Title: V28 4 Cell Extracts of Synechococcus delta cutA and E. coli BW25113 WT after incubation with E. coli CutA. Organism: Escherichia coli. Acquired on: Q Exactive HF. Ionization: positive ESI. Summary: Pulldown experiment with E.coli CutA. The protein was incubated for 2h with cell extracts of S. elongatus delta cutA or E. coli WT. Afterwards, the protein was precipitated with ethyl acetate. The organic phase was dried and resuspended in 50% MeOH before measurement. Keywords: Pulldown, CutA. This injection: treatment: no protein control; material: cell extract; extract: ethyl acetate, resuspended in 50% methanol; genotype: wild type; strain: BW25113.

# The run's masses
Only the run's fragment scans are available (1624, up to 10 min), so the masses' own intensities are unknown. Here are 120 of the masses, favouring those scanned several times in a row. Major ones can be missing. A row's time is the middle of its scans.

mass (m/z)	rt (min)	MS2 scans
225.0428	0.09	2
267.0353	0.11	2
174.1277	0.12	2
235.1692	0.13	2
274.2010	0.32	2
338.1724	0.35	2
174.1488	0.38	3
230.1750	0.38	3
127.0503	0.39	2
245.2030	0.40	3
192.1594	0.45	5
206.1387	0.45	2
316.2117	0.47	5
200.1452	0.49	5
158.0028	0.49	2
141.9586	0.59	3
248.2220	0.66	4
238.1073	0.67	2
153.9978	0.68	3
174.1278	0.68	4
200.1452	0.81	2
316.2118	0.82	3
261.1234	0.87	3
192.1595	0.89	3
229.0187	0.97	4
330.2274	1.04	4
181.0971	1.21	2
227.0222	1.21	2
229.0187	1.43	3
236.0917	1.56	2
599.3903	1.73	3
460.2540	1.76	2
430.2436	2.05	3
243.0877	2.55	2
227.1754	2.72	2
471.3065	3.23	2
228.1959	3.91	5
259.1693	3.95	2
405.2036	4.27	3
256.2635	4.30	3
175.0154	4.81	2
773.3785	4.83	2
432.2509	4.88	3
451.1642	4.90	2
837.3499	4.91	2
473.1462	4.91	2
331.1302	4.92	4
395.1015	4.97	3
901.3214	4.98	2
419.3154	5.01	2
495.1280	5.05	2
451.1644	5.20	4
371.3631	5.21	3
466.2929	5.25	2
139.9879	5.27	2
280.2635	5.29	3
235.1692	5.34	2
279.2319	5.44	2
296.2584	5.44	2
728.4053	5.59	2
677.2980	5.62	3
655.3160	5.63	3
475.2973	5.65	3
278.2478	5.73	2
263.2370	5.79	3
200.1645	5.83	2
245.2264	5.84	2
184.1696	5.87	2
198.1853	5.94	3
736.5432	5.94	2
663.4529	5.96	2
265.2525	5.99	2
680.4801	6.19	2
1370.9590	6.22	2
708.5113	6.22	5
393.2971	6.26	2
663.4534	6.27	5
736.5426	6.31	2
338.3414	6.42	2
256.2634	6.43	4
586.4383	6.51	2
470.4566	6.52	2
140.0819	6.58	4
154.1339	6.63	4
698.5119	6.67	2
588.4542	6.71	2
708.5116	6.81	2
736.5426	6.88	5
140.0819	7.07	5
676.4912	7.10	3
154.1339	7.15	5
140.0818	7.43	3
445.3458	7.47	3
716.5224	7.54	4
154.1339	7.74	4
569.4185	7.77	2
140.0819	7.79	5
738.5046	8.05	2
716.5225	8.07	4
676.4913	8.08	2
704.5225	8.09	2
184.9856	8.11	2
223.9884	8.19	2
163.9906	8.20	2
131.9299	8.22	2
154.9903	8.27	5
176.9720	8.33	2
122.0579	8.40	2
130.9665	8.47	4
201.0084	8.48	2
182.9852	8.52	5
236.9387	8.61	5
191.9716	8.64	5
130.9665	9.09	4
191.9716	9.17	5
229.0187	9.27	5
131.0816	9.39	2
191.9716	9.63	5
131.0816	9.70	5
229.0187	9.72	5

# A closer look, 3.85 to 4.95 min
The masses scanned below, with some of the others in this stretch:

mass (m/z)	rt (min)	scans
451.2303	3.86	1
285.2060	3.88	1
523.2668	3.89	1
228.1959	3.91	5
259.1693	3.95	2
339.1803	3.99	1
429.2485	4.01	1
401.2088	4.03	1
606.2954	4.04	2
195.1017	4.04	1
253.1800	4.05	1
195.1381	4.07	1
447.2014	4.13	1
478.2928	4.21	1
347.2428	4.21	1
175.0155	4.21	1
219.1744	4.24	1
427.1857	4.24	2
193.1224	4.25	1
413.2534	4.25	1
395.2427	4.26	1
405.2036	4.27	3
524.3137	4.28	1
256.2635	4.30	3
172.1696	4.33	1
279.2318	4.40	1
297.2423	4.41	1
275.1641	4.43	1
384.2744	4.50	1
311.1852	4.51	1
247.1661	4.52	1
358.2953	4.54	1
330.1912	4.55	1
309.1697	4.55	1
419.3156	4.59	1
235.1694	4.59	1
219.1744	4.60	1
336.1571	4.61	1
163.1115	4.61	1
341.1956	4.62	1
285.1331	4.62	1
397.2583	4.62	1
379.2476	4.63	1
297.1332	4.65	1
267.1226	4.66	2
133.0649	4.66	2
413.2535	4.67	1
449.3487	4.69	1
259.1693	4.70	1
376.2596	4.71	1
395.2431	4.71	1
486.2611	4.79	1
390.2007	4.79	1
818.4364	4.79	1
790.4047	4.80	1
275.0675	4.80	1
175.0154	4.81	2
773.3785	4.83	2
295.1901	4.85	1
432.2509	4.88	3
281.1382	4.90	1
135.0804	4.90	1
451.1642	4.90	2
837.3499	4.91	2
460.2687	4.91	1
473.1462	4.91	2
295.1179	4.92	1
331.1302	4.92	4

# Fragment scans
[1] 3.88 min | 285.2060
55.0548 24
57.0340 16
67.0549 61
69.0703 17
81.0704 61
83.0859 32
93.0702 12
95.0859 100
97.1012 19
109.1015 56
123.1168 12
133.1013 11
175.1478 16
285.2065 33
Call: Composition C16H29O4+; not identified further. (p = 1.00).
Peaks: m/z 55.0548 C4H7+; m/z 57.0340 C3H5O+; m/z 67.0549 C5H7+; m/z 69.0703 C5H9+; m/z 81.0704 C6H9+; m/z 83.0859 C6H11+; m/z 93.0702 C7H9+; m/z 95.0859 C7H11+; m/z 97.1012 C7H13+; m/z 109.1015 C8H13+; m/z 123.1168 C9H15+; m/z 133.1013 C10H13+; m/z 175.1478 C13H19+; m/z 285.2065 precursor

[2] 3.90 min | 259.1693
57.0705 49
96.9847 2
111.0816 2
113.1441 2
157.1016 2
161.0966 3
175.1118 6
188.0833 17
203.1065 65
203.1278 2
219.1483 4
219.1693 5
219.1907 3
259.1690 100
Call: Composition C17H23O2+; not identified further. (p = 0.99).
Peaks: m/z 57.0705 C4H9+; m/z 161.0966 C11H13O+ loss of C6H10O; m/z 175.1118 C12H15O+ loss of C5H8O; m/z 188.0833 C12H12O2+•; m/z 203.1065 C13H15O2+ loss of C4H8; m/z 259.1690 precursor

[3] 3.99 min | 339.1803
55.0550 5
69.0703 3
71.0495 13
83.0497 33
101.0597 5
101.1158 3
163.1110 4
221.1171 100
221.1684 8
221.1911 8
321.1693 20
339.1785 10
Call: Composition C18H27O6+; not identified further. (p = 0.98).
Peaks: m/z 55.0550 C4H7+; m/z 71.0495 C4H7O+; m/z 83.0497 C5H7O+; m/z 101.0597 C5H9O2+; m/z 221.1171 C13H17O3+; m/z 221.1911 C15H25O+; m/z 321.1693 C18H25O5+ loss of H2O; m/z 339.1785 precursor

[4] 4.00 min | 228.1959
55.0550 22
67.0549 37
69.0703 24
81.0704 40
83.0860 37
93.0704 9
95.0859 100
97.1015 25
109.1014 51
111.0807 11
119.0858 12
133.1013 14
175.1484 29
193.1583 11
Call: Composition C13H26NO2+; not identified further. (p = 1.00).
Peaks: m/z 55.0550 C4H7+; m/z 67.0549 C5H7+; m/z 69.0703 C5H9+; m/z 81.0704 C6H9+; m/z 83.0860 C6H11+; m/z 93.0704 C7H9+; m/z 95.0859 C7H11+; m/z 97.1015 C7H13+; m/z 109.1014 C8H13+; m/z 111.0807 C7H11O+; m/z 119.0858 C9H11+; m/z 133.1013 C10H13+; m/z 175.1484 C13H19+ loss of 2 H2O + NH3; m/z 193.1583 C13H21O+ loss of H2O + NH3

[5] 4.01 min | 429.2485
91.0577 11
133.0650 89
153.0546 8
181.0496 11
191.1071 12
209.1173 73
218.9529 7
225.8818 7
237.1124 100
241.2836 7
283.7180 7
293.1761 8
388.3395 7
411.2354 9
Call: Ion formula probably C22H37O8+. (p = 0.68).
Peaks: m/z 133.0650 C9H9O+; m/z 153.0546 C8H9O3+; m/z 181.0496 C9H9O4+; m/z 191.1071 C12H15O2+; m/z 209.1173 C12H17O3+; m/z 237.1124 C13H17O4+; m/z 293.1761 C17H25O4+

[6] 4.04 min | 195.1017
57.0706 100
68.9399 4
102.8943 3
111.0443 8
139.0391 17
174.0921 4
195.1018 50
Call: Ion C11H15O3+, likely [M+H]+ of C11H14O3; structure open. (p = 0.94).
Peaks: m/z 57.0706 C4H9+; m/z 111.0443 C6H7O2+ loss of C5H8O; m/z 139.0391 C7H7O3+ loss of C4H8; m/z 195.1018 precursor

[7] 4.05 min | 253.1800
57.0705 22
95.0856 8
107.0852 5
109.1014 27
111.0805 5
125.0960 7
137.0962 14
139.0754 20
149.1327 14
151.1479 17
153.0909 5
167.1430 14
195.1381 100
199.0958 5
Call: Ion C15H25O3+, likely [M+H]+ of C15H24O3; structure open. (p = 0.92).
Peaks: m/z 57.0705 C4H9+; m/z 95.0856 C7H11+; m/z 107.0852 C8H11+; m/z 109.1014 C8H13+; m/z 111.0805 C7H11O+; m/z 125.0960 C8H13O+; m/z 137.0962 C9H13O+; m/z 139.0754 C8H11O2+; m/z 149.1327 C11H17+; m/z 151.1479 C11H19+; m/z 153.0909 C9H13O2+; m/z 167.1430 C11H19O+ loss of C4H6O2; m/z 195.1381 C12H19O2+ loss of C3H6O

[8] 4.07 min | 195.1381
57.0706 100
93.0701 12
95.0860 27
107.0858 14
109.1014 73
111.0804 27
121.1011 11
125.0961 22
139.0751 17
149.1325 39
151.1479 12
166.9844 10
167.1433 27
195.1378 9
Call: Composition C12H19O2+; not identified further. (p = 1.00).
Peaks: m/z 57.0706 C4H9+; m/z 93.0701 C7H9+; m/z 95.0860 C7H11+; m/z 107.0858 C8H11+ loss of C4H8O2; m/z 109.1014 C8H13+ loss of C4H6O2; m/z 111.0804 C7H11O+ loss of C5H8O; m/z 121.1011 C9H13+ loss of C3H6O2; m/z 125.0961 C8H13O+ loss of C4H6O; m/z 139.0751 C8H11O2+ loss of C4H8; m/z 149.1325 C11H17+ loss of CH2O2; m/z 151.1479 C11H19+ loss of CO2; m/z 167.1433 C11H19O+ loss of CO; m/z 195.1378 precursor

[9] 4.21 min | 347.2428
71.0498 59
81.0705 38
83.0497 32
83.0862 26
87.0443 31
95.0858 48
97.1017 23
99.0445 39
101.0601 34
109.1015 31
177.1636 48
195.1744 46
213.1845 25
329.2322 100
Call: Composition C18H35O6+; not identified further. (p = 0.99).
Peaks: m/z 71.0498 C4H7O+; m/z 81.0705 C6H9+; m/z 83.0497 C5H7O+; m/z 83.0862 C6H11+; m/z 87.0443 C4H7O2+; m/z 95.0858 C7H11+; m/z 97.1017 C7H13+; m/z 99.0445 C5H7O2+; m/z 101.0601 C5H9O2+; m/z 109.1015 C8H13+; m/z 177.1636 C13H21+; m/z 195.1744 C13H23O+; m/z 213.1845 C13H25O2+; m/z 329.2322 C18H33O5+ loss of H2O

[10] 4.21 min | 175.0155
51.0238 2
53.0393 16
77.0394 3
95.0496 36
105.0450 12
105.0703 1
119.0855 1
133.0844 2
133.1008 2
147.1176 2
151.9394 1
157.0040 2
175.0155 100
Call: Phenylphosphoric acid, C6H7O4P, [M+H]+, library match (level 2). SMILES O=P(O)(O)Oc1ccccc1.
Peaks: m/z 53.0393 C4H5+; m/z 77.0394 C6H5+ phenyl; m/z 95.0496 C6H7O+ (*Oc1ccccc1); m/z 175.0155 precursor

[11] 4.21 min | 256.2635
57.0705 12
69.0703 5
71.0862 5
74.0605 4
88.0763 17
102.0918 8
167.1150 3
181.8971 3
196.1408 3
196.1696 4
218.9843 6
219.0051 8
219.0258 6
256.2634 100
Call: Ion C16H34NO+, likely [M+H]+ of C16H33NO; structure open. (p = 0.92).
Peaks: m/z 57.0705 C4H9+; m/z 69.0703 C5H9+; m/z 71.0862 C5H11+; m/z 74.0605 C3H8NO+; m/z 88.0763 C4H10NO+; m/z 102.0918 C5H12NO+; m/z 256.2634 precursor
Structure candidates for C16H33NO [M+H]+, most likely first: Palmitamide, CCCCCCCCCCCCCCCC(N)=O (0.13); 4-Dodecylmorpholine, CCCCCCCCCCCCN1CCOCC1 (0.03); not listed (0.84)

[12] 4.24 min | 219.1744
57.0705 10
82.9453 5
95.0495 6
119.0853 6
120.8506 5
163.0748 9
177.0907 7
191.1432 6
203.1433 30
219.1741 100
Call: Ion C15H23O+, likely [M+H]+ of C15H22O; structure open. (p = 0.74).
Peaks: m/z 57.0705 C4H9+; m/z 95.0495 C6H7O+; m/z 119.0853 C9H11+; m/z 191.1432 C13H19O+ loss of C2H4; m/z 203.1433 C14H19O+ loss of CH4; m/z 219.1741 precursor
Structure candidates for C15H22O [M+H]+, most likely first: 3,5-Di-tert-butylbenzaldehyde, CC(C)(C)c1cc(C=O)cc(C(C)(C)C)c1 (0.11); not listed (0.89)

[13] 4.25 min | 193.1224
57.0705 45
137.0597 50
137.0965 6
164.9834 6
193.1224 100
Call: Ion C12H17O2+, likely [M+H]+ of C12H16O2; structure open. (p = 0.97).
Peaks: m/z 57.0705 C4H9+; m/z 137.0597 C8H9O2+ loss of C4H8; m/z 137.0965 C9H13O+ loss of C3H4O; m/z 193.1224 precursor

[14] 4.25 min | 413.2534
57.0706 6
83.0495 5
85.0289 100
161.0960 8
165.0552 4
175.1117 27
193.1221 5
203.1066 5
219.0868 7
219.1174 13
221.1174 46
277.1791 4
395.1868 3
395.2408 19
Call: Ion formula probably C22H37O7+. (p = 0.83).
Peaks: m/z 57.0706 C4H9+; m/z 83.0495 C5H7O+; m/z 85.0289 C4H5O2+; m/z 161.0960 C11H13O+; m/z 175.1117 C12H15O+; m/z 193.1221 C12H17O2+; m/z 203.1066 C13H15O2+; m/z 219.0868 C9H15O6+; m/z 219.1174 C17H15+; m/z 221.1174 C13H17O3+

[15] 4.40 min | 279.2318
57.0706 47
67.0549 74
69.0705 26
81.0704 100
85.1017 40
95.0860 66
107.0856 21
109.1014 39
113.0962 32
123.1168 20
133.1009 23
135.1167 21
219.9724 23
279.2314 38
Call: Composition C18H31O2+; not identified further. (p = 1.00). Class: Fatty Acyls.
Peaks: m/z 57.0706 C4H9+; m/z 67.0549 C5H7+; m/z 69.0705 C5H9+; m/z 81.0704 C6H9+; m/z 85.1017 C6H13+; m/z 95.0860 C7H11+; m/z 107.0856 C8H11+; m/z 109.1014 C8H13+; m/z 113.0962 C7H13O+; m/z 123.1168 C9H15+; m/z 133.1009 C10H13+; m/z 135.1167 C10H15+; m/z 279.2314 precursor

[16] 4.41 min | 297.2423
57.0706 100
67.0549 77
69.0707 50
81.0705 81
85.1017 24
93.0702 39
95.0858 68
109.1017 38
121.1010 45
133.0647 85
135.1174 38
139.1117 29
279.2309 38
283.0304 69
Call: Composition C18H33O3+; not identified further. (p = 1.00).
Peaks: m/z 57.0706 C4H9+; m/z 67.0549 C5H7+; m/z 69.0707 C5H9+; m/z 81.0705 C6H9+; m/z 85.1017 C6H13+; m/z 93.0702 C7H9+; m/z 95.0858 C7H11+; m/z 109.1017 C8H13+; m/z 121.1010 C9H13+; m/z 133.0647 C9H9O+; m/z 135.1174 C10H15+; m/z 139.1117 C9H15O+

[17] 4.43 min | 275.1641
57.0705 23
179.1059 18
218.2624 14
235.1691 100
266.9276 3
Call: Candidate ion formulas, none certain: C17H23O3+ 0.50.

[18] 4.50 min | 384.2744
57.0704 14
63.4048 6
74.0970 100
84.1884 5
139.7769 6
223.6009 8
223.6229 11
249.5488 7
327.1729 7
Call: Composition C21H38NO5+; not identified further. (p = 0.95).
Peaks: m/z 57.0704 C4H9+; m/z 74.0970 C4H12N+

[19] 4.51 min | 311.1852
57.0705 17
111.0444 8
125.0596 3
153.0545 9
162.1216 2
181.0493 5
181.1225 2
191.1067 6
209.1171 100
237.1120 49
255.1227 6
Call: Ion C17H27O5+, likely [M+H]+ of C17H26O5; structure open. (p = 0.82).
Peaks: m/z 57.0705 C4H9+; m/z 111.0444 C6H7O2+; m/z 153.0545 C8H9O3+; m/z 181.0493 C9H9O4+; m/z 191.1067 C12H15O2+; m/z 209.1171 C12H17O3+; m/z 237.1120 C13H17O4+ loss of C4H10O; m/z 255.1227 C13H19O5+ loss of C4H8

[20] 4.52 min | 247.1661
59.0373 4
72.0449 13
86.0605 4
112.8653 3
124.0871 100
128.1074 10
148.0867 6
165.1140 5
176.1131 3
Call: Composition C12H19N6+; not identified further. (p = 0.98).
Peaks: m/z 124.0871 C6H10N3+; m/z 148.0867 C8H10N3+ loss of C4H9N3; m/z 165.1140 C8H13N4+ loss of C4H6N2

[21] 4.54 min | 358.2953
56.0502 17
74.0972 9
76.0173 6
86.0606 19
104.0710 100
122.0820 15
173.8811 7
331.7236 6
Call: Composition C20H40NO4+; not identified further. (p = 0.99).
Peaks: m/z 56.0502 C3H6N+; m/z 74.0972 C4H12N+; m/z 86.0606 C4H8NO+; m/z 104.0710 C4H10NO2+; m/z 122.0820 C4H12NO3+

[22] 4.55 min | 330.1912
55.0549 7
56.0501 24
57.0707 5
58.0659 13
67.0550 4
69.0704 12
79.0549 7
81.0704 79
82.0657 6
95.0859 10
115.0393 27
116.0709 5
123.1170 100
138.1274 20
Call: Ion C16H28NO6+, likely [M+H]+ of C16H27NO6; structure open. (p = 0.97).
Peaks: m/z 55.0549 C4H7+; m/z 56.0501 C3H6N+; m/z 57.0707 C4H9+; m/z 58.0659 C3H8N+; m/z 67.0550 C5H7+; m/z 69.0704 C5H9+; m/z 79.0549 C6H7+; m/z 81.0704 C6H9+; m/z 82.0657 C5H8N+; m/z 95.0859 C7H11+; m/z 115.0393 C5H7O3+; m/z 116.0709 C5H10NO2+; m/z 123.1170 C9H15+; m/z 138.1274 C9H16N+

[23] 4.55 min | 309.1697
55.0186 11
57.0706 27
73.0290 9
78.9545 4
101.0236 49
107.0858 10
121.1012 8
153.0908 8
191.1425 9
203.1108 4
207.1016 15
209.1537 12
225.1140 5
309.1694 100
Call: Composition C17H25O5+; not identified further. (p = 1.00).
Peaks: m/z 55.0186 C3H3O+; m/z 57.0706 C4H9+; m/z 73.0290 C3H5O2+; m/z 101.0236 C4H5O3+; m/z 107.0858 C8H11+; m/z 121.1012 C9H13+; m/z 153.0908 C9H13O2+; m/z 191.1425 C13H19O+; m/z 207.1016 C12H15O3+; m/z 209.1537 C13H21O2+; m/z 309.1694 precursor

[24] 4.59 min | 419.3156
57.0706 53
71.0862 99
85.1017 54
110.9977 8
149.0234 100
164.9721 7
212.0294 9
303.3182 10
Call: Ion C26H43O4+, likely [M+H]+ of C26H42O4; structure open. (p = 0.97).
Peaks: m/z 57.0706 C4H9+; m/z 71.0862 C5H11+; m/z 85.1017 C6H13+; m/z 149.0234 C8H5O3+

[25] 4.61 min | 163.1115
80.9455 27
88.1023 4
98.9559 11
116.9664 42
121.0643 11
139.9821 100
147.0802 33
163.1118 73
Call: Ion formula probably C11H15O+. This scan alone may not settle the call. Some main peaks are unassigned, so the spectrum may be mixed.

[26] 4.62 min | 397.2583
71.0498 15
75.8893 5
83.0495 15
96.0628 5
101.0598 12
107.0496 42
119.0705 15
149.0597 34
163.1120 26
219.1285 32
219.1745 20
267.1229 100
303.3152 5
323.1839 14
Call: [M+H]+ of C22H36O6; best candidate, uncertain: CC(C)(C)c1cc(CCC(=O)OCC(CO)(CO)CO)cc(C(C)(C)C)c1O. (p = 0.69).
Peaks: m/z 71.0498 C4H7O+; m/z 83.0495 C5H7O+; m/z 101.0598 C5H9O2+; m/z 107.0496 C7H7O+; m/z 119.0705 C5H11O3+; m/z 149.0597 C9H9O2+; m/z 163.1120 C11H15O+; m/z 219.1745 C15H23O+; m/z 267.1229 C14H19O5+
Structure candidates for C22H36O6 [M+H]+, most likely first: CC(C)(C)c1cc(CCC(=O)OCC(CO)(CO)CO)cc(C(C)(C)C)c1O (0.69); CC(C)(C)c1cc(CCC(=O)C(O)C(CO)(CO)CO)cc(C(C)(C)C)c1O (0.03); not listed (0.28)

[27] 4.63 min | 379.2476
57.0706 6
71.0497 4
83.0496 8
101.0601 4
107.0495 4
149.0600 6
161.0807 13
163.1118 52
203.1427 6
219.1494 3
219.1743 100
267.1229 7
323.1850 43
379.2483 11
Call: Comes out with scan 26, and together they fit one molecule, C22H36O6, as [M+H]+ there and [M+H-H2O]+ here. The ion is then C22H35O5+.
Peaks: m/z 57.0706 C4H9+; m/z 71.0497 C4H7O+; m/z 83.0496 C5H7O+; m/z 107.0495 C7H7O+; m/z 149.0600 C9H9O2+; m/z 161.0807 C7H13O4+; m/z 163.1118 C11H15O+; m/z 203.1427 C14H19O+; m/z 219.1743 C15H23O+; m/z 267.1229 C14H19O5+; m/z 323.1850 C18H27O5+ loss of C4H8; m/z 379.2483 precursor

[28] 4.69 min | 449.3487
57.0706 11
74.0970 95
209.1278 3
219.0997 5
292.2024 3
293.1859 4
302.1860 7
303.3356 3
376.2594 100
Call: Candidate ion formulas, none certain: C25H45N4O3+ 0.68. If right, neutral C25H44N4O3, [M+H]+. Assuming C25H45N4O3+: assigned ions: 376.2594 C21H34N3O3+, 74.0970 C4H12N+, 57.0706 C4H9+.

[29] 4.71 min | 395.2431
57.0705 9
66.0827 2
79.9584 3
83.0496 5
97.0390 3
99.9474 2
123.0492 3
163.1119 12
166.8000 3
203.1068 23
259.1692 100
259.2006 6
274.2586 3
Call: Ion C22H35O6+, likely [M+H]+ of C22H34O6; structure open. (p = 0.73).
Peaks: m/z 57.0705 C4H9+; m/z 83.0496 C5H7O+; m/z 163.1119 C11H15O+; m/z 203.1068 C13H15O2+; m/z 259.1692 C17H23O2+
Structure candidates for C22H34O6 [M+H]+, most likely first: CC(C)(C)c1cc(C=CC(=O)OCC(CO)(CO)CO)cc(C(C)(C)C)c1O (in silico) (0.21); not listed (0.79)

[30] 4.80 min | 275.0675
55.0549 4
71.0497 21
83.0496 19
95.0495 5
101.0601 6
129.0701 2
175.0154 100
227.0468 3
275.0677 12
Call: Ion formula probably C11H16O6P+. (p = 0.65).
Peaks: m/z 55.0549 C4H7+; m/z 71.0497 C4H7O+; m/z 83.0496 C5H7O+; m/z 95.0495 C6H7O+; m/z 101.0601 C5H9O2+; m/z 175.0154 C6H8O4P+; m/z 275.0677 precursor
Structure candidates, most likely first: O=P1(Oc2ccccc2)OCC(CO)(CO)CO1 as [M+H]+ (in silico) (0.14); O=P(O)(OCC(CO)(CO)CO)Oc1ccccc1 as [M+H-H2O]+ (0.04); not listed (0.82)

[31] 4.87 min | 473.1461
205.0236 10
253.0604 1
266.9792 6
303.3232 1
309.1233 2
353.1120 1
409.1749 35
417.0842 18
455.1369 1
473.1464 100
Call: Precursor loses C4H8 to 417.0842.

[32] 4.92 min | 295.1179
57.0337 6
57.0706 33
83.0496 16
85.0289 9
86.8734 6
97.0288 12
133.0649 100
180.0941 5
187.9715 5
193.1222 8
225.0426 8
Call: Ion formula probably C15H19O6+. (p = 0.79).
Peaks: m/z 57.0337 C3H5O+; m/z 57.0706 C4H9+; m/z 83.0496 C5H7O+; m/z 85.0289 C4H5O2+; m/z 97.0288 C5H5O2+; m/z 133.0649 C9H9O+; m/z 193.1222 C12H17O2+
Structure candidates for C15H18O6 [M+H]+, most likely first: 2-(hydroxymethyl)-6-(1H-inden-2-yloxy)oxane-3,4,5-triol, OCC1OC(OC2=Cc3ccccc3C2)C(O)C(O)C1O (0.11); not listed (0.89)

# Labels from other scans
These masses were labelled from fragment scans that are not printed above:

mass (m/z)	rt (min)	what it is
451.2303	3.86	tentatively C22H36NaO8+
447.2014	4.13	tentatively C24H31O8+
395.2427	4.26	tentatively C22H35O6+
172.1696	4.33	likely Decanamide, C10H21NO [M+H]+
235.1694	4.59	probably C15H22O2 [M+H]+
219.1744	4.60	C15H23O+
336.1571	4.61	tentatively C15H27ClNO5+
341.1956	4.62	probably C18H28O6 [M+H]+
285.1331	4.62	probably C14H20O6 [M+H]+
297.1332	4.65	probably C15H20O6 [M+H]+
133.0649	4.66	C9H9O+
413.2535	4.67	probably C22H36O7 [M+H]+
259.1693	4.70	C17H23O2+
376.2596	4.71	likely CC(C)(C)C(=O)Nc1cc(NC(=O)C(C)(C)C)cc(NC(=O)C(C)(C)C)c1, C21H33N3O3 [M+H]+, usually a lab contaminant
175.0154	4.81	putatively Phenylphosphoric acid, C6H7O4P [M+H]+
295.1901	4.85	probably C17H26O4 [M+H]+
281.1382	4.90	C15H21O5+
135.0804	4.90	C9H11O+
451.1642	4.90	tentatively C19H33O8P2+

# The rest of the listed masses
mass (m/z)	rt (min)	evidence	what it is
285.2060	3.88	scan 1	C16H29O4+
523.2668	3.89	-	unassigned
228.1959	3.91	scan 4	C13H26NO2+
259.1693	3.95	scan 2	C17H23O2+
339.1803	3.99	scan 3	C18H27O6+
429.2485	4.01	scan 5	tentatively C22H37O8+
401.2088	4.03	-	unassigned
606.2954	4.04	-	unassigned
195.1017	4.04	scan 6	probably C11H14O3 [M+H]+
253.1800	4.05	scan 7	probably C15H24O3 [M+H]+
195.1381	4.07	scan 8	C12H19O2+
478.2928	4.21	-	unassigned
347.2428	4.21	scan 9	C18H35O6+
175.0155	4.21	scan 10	putatively Phenylphosphoric acid, C6H7O4P [M+H]+
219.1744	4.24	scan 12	probably C15H22O [M+H]+
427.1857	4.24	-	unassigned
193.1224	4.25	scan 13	probably C12H16O2 [M+H]+
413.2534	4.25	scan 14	tentatively C22H37O7+
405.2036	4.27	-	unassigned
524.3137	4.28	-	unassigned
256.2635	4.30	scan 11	probably C16H33NO [M+H]+
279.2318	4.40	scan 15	C18H31O2+
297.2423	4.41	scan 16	C18H33O3+
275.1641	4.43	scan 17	unassigned
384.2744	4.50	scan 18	C21H38NO5+
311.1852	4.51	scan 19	probably C17H26O5 [M+H]+
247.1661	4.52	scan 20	C12H19N6+
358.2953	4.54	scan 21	C20H40NO4+
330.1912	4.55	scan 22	probably C16H27NO6 [M+H]+
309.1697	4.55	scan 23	C17H25O5+
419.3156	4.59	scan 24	probably C26H42O4 [M+H]+
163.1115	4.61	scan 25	tentatively C11H15O+ (the spectrum may be mixed)
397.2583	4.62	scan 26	tentatively CC(C)(C)c1cc(CCC(=O)OCC(CO)(CO)CO)cc(C(C)(C)C)c1O, C22H36O6 [M+H]+, usually a lab contaminant
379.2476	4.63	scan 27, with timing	probably [M+H-H2O]+ of the molecule that gives 397.2583 (C22H36O6), usually a lab contaminant
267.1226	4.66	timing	probably [M+H-H2O]+ of the molecule that gives 285.1331 (C14H20O6)
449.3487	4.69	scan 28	unassigned
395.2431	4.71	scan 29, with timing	probably [M+H-H2O]+ of the molecule that gives 413.2535 (C22H36O7)
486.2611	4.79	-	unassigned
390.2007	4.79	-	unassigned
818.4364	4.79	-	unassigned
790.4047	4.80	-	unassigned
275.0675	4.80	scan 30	tentatively C11H16O6P+
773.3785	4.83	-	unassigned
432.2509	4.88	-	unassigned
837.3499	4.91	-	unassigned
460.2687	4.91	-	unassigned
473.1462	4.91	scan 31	unassigned
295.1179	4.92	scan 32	tentatively C15H19O6+
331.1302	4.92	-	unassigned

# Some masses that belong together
- At 4.62 min, 2 masses probably come from one molecule, C14H20O6: 285.1331 [M+H]+ and 267.1226 [M+H-H2O]+.
- At 4.62 min, 2 masses probably come from one molecule, tentatively CC(C)(C)c1cc(CCC(=O)OCC(CO)(CO)CO)cc(C(C)(C)C)c1O (C22H36O6), usually a lab contaminant: 397.2583 [M+H]+ and 379.2476 [M+H-H2O]+.
- At 4.67 min, 2 masses probably come from one molecule, C22H36O7: 413.2535 [M+H]+ and 395.2431 [M+H-H2O]+.